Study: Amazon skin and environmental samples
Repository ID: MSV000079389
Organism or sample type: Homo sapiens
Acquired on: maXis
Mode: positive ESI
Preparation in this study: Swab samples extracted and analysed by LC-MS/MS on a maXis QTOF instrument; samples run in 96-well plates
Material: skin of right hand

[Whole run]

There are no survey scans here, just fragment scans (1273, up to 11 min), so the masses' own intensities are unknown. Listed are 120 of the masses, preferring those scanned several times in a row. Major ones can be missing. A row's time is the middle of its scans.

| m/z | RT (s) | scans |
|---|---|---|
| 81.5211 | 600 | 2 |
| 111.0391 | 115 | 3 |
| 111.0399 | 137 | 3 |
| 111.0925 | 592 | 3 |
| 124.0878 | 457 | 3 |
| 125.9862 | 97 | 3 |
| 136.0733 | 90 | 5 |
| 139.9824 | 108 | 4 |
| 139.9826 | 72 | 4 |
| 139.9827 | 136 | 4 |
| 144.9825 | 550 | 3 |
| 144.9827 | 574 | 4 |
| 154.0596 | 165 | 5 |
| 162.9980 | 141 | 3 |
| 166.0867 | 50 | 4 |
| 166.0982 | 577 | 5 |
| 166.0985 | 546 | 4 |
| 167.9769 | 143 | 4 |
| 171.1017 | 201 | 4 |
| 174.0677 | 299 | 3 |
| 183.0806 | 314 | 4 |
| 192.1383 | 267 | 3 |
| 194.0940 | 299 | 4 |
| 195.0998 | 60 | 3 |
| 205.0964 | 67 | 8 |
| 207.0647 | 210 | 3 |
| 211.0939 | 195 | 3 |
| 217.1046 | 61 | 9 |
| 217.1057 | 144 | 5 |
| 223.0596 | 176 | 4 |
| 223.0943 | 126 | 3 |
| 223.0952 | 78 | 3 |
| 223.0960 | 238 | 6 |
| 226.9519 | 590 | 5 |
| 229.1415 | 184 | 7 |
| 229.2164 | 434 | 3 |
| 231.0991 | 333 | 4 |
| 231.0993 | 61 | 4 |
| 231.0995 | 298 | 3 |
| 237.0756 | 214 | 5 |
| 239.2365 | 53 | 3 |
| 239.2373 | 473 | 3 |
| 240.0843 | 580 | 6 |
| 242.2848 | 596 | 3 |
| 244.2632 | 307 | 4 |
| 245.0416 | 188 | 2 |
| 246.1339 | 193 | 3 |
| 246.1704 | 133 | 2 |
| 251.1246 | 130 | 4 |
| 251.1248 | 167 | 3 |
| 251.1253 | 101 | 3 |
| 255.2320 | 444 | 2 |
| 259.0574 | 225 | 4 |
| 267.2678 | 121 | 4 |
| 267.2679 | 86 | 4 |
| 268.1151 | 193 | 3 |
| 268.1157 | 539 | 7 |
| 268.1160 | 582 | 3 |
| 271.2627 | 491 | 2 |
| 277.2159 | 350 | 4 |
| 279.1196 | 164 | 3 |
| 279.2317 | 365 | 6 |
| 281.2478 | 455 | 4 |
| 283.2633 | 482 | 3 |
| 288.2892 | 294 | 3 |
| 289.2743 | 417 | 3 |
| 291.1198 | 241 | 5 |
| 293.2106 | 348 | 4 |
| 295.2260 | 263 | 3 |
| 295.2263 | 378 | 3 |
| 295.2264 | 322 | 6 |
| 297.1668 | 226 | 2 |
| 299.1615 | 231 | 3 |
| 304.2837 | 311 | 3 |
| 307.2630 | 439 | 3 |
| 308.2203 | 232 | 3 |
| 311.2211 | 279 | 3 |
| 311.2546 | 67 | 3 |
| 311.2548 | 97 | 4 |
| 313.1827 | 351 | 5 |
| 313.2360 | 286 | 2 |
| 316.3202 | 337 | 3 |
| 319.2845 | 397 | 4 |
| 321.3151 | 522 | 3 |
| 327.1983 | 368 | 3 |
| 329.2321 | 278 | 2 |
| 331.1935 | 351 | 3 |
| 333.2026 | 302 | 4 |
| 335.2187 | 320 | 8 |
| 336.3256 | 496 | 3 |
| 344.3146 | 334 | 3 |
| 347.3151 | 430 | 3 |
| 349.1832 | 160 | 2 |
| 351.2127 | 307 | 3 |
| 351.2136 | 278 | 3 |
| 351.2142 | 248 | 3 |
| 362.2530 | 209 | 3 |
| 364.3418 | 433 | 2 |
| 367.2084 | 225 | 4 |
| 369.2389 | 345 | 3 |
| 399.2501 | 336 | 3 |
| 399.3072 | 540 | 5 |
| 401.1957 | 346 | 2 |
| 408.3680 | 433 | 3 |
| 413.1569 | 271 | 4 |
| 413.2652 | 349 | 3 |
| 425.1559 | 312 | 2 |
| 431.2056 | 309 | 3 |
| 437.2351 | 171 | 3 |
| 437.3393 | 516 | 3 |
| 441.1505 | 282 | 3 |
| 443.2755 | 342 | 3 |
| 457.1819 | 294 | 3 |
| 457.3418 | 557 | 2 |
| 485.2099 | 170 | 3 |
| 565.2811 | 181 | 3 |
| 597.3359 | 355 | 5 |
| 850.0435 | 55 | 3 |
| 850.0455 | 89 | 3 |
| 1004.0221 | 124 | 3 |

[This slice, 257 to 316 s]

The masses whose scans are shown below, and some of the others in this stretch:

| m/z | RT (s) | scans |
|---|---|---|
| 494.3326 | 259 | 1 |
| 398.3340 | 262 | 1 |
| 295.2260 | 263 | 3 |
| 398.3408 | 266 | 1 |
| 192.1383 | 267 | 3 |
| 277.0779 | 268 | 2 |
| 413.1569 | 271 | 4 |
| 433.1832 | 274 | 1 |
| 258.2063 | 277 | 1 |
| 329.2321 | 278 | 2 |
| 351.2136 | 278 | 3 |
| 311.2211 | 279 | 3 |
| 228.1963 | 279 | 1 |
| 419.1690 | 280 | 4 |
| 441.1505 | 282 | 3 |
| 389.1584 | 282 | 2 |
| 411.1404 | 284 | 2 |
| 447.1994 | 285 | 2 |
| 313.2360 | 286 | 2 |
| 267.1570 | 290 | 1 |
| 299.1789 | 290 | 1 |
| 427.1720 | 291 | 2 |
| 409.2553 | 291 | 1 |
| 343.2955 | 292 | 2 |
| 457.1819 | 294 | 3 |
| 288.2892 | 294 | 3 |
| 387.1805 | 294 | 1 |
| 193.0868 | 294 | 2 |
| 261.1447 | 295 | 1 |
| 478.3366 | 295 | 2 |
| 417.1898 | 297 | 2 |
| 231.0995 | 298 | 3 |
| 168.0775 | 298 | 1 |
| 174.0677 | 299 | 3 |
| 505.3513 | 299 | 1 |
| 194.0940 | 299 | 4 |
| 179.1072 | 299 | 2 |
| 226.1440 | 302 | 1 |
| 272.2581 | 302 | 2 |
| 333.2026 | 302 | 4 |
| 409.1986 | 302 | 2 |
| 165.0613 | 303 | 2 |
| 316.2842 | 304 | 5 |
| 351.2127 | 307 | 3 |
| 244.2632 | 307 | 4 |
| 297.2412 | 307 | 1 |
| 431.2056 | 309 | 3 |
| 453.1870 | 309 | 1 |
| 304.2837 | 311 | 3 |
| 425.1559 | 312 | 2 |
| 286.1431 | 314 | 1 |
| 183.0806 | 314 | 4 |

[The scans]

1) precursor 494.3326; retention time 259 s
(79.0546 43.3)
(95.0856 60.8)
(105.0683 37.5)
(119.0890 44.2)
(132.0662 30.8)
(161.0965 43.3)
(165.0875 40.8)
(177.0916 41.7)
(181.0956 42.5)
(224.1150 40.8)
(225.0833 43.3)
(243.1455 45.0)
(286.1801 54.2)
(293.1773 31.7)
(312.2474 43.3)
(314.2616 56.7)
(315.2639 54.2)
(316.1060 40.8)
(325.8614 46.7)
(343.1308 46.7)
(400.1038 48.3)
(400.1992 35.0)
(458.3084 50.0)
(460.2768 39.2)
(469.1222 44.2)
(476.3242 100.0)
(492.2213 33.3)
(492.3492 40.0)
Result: Small ions: 132.0662 C5H10NO3+, 95.0856 C7H11+, 79.0546 C6H7+. No confident formula. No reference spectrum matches.

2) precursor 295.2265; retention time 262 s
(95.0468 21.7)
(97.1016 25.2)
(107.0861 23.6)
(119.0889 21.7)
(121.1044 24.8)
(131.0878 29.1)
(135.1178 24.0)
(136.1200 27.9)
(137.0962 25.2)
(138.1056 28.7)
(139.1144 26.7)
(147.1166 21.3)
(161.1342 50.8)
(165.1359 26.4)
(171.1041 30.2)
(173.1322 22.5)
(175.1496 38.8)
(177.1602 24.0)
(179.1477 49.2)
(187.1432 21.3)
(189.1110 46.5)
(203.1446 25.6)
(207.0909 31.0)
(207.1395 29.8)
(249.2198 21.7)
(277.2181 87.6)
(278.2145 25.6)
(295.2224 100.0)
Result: Neutral losses: CH2O2 to 249.2198. Small ions: 147.1166 C11H15+, 135.1178 C10H15+, 107.0861 C8H11+, 97.1016 C7H13+. No confident formula. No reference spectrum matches.

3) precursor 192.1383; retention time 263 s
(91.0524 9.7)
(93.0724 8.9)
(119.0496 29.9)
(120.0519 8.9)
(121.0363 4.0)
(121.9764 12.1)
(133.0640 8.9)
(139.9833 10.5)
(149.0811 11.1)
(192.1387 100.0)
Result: Composition C12H18NO+; not identified further.

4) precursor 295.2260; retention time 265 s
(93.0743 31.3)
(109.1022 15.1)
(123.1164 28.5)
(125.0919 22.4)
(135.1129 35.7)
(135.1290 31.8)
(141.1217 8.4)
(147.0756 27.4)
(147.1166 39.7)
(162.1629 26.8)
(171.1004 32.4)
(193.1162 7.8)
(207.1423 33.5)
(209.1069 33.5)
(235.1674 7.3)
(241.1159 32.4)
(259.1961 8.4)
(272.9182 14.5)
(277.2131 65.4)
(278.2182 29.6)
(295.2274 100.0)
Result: Composition C18H31O3+; not identified further. This scan alone may not settle the call. Some main peaks are unassigned, so the spectrum may be mixed.

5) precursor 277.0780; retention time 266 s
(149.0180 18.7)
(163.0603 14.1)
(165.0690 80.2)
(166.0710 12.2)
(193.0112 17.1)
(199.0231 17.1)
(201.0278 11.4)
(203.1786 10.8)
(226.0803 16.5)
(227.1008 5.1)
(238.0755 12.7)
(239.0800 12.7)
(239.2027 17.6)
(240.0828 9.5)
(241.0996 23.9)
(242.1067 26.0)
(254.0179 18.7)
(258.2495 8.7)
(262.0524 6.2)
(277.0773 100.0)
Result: Tentative composition C19H14Cl+.

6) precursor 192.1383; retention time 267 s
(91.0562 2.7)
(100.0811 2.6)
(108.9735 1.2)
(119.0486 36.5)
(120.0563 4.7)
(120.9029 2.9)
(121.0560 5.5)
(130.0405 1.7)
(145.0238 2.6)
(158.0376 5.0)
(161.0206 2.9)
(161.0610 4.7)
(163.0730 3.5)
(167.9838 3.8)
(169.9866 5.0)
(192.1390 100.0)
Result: Composition C12H18NO+; not identified further. (p = 0.98). Likely class: Benzene and substituted derivatives. This scan alone may not settle the call.
Fragment ions:
  119.0486 C8H7O+ (loss of C4H11N)
  120.0563 C8H8O+•
  192.1390 C12H18NO+ (precursor)

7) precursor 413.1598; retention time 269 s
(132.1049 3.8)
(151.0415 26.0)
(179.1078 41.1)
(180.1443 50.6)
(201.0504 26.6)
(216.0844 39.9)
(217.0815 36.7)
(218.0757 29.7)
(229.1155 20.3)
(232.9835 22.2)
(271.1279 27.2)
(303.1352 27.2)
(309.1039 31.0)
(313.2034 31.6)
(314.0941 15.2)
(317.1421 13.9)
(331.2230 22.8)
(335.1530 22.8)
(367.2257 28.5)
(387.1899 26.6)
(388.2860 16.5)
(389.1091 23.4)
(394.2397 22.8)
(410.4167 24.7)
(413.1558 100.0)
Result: Tentative composition C21H26NaO7+. This scan alone may not settle the call. Some main peaks are unassigned, so the spectrum may be mixed.

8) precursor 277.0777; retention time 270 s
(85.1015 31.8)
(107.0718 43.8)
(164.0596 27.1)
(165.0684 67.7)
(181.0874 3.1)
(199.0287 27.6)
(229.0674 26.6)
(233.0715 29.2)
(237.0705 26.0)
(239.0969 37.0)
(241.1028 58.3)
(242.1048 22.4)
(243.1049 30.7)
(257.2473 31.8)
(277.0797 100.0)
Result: Tentative composition C19H14Cl+.

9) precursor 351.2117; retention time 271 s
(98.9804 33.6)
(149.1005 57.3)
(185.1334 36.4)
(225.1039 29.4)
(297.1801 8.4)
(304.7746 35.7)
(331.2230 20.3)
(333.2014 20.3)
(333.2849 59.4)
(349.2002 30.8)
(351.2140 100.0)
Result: Neutral losses: H2O to 333.2014, 3 H2O to 297.1801. No confident formula. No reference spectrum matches.

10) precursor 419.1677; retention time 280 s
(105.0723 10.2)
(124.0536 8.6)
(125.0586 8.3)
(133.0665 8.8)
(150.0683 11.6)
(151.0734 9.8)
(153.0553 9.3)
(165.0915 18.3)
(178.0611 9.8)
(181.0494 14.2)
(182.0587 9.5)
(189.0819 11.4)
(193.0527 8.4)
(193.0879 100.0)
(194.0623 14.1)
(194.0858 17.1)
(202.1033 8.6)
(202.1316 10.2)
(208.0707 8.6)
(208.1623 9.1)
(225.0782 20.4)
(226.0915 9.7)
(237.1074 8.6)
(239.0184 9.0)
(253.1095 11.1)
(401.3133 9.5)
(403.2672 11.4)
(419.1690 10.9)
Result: Tentative composition C22H27O8+. This scan alone may not settle the call. Some main peaks are unassigned, so the spectrum may be mixed.

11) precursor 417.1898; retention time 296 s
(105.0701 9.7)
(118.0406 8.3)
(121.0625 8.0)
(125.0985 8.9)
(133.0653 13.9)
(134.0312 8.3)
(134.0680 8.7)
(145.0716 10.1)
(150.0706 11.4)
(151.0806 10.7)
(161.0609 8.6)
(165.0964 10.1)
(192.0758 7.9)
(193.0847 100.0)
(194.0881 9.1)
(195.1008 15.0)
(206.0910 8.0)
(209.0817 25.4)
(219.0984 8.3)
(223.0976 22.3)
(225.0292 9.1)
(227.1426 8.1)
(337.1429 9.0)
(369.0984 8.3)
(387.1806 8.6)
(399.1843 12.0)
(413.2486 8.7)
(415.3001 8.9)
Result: Tentative composition C23H29O7+. (p = 0.63).
Fragment ions:
  105.0701 C8H9+
  133.0653 C9H9O+
  193.0847 C11H13O3+
  195.1008 C11H15O3+
  209.0817 C11H13O4+
  223.0976 C12H15O4+
  227.1426 C16H19O+
  337.1429 C21H21O4+
  387.1806 C22H27O6+ (loss of CH2O)

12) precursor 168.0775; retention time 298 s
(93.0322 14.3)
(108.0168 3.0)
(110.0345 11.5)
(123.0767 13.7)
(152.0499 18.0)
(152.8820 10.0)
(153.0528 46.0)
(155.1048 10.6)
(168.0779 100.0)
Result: Tentative composition C7H10N3O2+. (p = 0.52).
Fragment ions:
  93.0322 C4H3N3+•
  110.0345 C4H4N3O+ (loss of C3H6O)
  153.0528 C6H7N3O2+•
  168.0779 C7H10N3O2+ (precursor)

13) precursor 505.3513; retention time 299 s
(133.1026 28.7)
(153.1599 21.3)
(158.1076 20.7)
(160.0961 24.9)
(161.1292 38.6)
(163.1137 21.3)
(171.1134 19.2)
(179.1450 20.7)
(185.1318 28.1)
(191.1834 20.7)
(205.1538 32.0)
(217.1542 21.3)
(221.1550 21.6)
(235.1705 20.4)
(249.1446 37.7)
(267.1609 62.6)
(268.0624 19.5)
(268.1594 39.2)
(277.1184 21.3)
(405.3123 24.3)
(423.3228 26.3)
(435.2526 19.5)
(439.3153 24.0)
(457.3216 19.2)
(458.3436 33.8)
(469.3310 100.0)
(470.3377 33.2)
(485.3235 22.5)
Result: Tentative composition C30H49O6+. Some main peaks are unassigned, so the spectrum may be mixed.

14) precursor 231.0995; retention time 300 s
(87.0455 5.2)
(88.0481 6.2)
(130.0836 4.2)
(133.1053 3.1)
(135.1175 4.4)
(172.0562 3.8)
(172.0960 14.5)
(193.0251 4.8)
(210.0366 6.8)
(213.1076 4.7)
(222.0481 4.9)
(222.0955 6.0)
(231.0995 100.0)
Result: Composition C12H16NaO3+; not identified further. This ion alone may not settle the call.

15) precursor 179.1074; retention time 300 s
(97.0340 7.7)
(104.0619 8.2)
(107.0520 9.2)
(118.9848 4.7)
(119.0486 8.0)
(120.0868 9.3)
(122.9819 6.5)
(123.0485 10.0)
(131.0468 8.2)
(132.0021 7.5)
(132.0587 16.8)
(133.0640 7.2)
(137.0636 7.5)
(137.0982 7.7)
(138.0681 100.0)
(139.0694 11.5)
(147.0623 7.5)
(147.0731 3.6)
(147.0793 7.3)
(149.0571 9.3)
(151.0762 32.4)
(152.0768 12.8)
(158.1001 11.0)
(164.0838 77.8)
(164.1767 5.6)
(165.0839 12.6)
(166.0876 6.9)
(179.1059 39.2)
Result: C11H15O2+; most likely C11H14O2 as [M+H]+. No structure assigned. This scan alone may not settle the call. (p = 0.83).
Fragment ions:
  119.0486 C8H7O+ (loss of C3H8O)
  138.0681 C8H10O2+•
  151.0762 C9H11O2+ (loss of C2H4)
  164.0838 C10H12O2+•
  179.1059 C11H15O2+ (precursor)
Possible structures for C11H14O2 [M+H]+ (probability):
  Methyl eugenol, C=CCc1ccc(OC)c(OC)c1 0.21
  2-cyclopropyl-1,3-dimethoxybenzene, COc1cccc(OC)c1C1CC1 0.07
  3-(3,5-dimethoxyphenyl)-1-propene, C=CCc1cc(OC)cc(OC)c1 0.06
  3-methyleugenol, C=CCc1ccc(O)c(OC)c1C 0.04
  not listed 0.62

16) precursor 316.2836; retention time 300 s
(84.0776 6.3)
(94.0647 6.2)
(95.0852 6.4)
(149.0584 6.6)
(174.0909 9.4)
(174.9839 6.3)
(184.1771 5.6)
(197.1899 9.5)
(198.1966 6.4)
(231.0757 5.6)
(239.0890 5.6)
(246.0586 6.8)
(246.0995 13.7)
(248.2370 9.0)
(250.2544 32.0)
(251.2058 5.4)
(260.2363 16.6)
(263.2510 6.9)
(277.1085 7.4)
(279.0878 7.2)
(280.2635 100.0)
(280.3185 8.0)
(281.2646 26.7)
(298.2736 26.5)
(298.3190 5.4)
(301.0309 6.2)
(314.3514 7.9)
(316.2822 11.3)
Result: Tentative composition C18H38NO3+. (p = 0.60).
Fragment ions:
  94.0647 C6H8N+
  95.0852 C7H11+
  197.1899 C13H25O+
  248.2370 C17H30N+
  250.2544 C17H32N+
  280.2635 C18H34NO+ (loss of 2 H2O)
  298.2736 C18H36NO2+ (loss of H2O)
  316.2822 C18H38NO3+ (precursor)

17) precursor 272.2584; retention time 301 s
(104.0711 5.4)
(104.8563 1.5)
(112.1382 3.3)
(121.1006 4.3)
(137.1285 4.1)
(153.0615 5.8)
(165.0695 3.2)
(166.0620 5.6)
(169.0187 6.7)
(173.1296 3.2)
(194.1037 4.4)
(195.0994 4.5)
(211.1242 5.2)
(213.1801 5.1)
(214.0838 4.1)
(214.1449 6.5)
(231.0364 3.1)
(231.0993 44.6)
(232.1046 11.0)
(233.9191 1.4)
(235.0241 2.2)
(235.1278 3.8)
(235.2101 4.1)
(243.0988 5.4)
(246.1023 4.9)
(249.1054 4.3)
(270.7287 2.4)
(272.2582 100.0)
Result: Tentative composition C16H34NO2+.

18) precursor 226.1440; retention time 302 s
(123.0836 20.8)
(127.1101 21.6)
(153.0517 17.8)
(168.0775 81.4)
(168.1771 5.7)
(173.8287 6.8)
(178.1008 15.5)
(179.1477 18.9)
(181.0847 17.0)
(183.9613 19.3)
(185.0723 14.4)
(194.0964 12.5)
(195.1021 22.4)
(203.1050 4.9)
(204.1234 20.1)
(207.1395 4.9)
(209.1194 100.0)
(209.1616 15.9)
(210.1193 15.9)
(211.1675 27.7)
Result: Composition C12H20NO3+; not identified further.

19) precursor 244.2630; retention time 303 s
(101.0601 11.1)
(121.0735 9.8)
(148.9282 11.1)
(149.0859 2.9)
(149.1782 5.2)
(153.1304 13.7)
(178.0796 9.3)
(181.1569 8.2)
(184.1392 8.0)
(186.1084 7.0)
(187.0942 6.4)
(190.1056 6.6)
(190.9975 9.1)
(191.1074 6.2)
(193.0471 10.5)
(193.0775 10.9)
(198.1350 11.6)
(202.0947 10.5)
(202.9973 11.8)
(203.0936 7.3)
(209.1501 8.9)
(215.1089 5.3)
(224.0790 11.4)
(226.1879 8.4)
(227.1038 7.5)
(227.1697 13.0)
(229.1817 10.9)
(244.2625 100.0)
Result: Tentative composition C15H34NO+. This scan alone may not settle the call. Some main peaks are unassigned, so the spectrum may be mixed.

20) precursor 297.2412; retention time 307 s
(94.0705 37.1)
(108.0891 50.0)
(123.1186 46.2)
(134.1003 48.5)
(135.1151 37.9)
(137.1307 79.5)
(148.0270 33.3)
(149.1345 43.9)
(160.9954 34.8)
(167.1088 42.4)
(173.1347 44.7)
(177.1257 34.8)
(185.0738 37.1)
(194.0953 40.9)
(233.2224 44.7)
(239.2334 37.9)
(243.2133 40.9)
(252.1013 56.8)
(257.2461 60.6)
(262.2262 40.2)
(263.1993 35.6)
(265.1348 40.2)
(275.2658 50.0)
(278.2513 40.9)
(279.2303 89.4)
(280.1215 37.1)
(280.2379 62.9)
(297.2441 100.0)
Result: Tentative composition C18H33O3+. This scan alone may not settle the call. Some main peaks are unassigned, so the spectrum may be mixed.

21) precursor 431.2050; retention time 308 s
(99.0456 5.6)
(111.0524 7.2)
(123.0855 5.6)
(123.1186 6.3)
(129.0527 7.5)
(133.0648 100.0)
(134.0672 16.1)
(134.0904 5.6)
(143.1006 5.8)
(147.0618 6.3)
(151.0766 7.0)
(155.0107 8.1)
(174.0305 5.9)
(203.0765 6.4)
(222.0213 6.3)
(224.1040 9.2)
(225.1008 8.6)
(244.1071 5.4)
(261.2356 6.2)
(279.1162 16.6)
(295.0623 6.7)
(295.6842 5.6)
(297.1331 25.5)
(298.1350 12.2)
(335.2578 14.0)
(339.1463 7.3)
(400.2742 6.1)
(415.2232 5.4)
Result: Tentative composition C24H31O7+. This scan alone may not settle the call. (p = 0.70).
Fragment ions:
  133.0648 C9H9O+
  297.1331 C15H21O6+

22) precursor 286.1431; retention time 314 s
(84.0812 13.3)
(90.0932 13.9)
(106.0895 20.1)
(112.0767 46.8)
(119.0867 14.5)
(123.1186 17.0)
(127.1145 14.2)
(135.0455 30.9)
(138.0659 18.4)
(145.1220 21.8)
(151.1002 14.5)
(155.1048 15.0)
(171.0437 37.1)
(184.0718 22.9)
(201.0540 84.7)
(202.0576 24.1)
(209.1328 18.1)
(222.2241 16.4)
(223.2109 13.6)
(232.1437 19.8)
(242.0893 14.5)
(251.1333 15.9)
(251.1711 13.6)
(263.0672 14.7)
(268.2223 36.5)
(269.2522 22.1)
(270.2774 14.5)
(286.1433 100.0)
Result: Tentative composition C17H20NO3+.

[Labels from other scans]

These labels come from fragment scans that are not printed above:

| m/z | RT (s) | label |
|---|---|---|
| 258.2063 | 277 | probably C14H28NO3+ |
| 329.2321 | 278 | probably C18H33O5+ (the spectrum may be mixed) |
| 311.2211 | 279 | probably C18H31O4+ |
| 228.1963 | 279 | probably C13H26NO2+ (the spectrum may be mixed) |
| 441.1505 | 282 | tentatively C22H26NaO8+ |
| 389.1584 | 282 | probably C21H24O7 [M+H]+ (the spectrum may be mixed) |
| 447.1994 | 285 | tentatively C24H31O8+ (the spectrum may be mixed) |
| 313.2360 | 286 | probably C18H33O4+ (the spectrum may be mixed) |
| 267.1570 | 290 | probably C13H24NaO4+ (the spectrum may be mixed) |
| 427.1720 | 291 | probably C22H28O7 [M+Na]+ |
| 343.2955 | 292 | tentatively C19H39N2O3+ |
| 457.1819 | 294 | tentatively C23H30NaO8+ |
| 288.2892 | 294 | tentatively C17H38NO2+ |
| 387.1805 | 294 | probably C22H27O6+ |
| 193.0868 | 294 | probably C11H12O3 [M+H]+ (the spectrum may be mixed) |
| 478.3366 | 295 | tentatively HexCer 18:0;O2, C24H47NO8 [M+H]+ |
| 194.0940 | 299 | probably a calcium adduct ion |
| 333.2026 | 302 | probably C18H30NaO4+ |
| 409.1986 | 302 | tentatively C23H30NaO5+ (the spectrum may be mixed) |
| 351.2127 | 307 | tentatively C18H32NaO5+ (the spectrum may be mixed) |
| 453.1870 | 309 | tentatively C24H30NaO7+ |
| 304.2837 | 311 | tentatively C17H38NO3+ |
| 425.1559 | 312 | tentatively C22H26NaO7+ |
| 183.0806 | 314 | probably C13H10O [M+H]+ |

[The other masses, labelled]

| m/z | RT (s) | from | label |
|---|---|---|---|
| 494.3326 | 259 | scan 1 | unlabelled |
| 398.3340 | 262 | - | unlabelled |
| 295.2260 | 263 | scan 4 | probably C18H31O3+ (the spectrum may be mixed) |
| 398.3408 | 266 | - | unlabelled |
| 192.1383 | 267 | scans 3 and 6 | probably C12H18NO+ |
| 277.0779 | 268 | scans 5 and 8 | tentatively C19H14Cl+ |
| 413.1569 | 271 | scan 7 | tentatively C21H26NaO7+ (the spectrum may be mixed) |
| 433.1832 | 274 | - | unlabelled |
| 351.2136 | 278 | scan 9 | unlabelled |
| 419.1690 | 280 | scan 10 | tentatively C22H27O8+ (the spectrum may be mixed) |
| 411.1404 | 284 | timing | probably [M+Na]+ of the molecule that gives 389.1584 (C21H24O7) |
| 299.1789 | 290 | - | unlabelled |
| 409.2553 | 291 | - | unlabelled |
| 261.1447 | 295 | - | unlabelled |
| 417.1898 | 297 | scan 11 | tentatively C23H29O7+ |
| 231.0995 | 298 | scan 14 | probably C12H16NaO3+ |
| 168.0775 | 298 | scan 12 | tentatively C7H10N3O2+ |
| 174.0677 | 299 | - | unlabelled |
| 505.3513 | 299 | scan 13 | tentatively C30H49O6+ (the spectrum may be mixed) |
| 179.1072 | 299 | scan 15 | probably C11H14O2 [M+H]+ |
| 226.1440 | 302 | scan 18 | probably C12H20NO3+ |
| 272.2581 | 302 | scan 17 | tentatively C16H34NO2+ |
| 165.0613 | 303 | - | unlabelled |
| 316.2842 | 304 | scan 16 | tentatively C18H38NO3+ |
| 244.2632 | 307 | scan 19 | tentatively C15H34NO+ (the spectrum may be mixed) |
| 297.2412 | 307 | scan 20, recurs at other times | tentatively C18H33O3+ (the spectrum may be mixed) (perhaps background, or a peak's tail) |
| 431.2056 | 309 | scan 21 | tentatively C24H31O7+ |
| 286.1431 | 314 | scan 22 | tentatively C17H20NO3+ |

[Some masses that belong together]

- At 282 s, 2 masses probably come from one molecule, C21H24O7: 389.1584 [M+H]+ and 411.1404 [M+Na]+.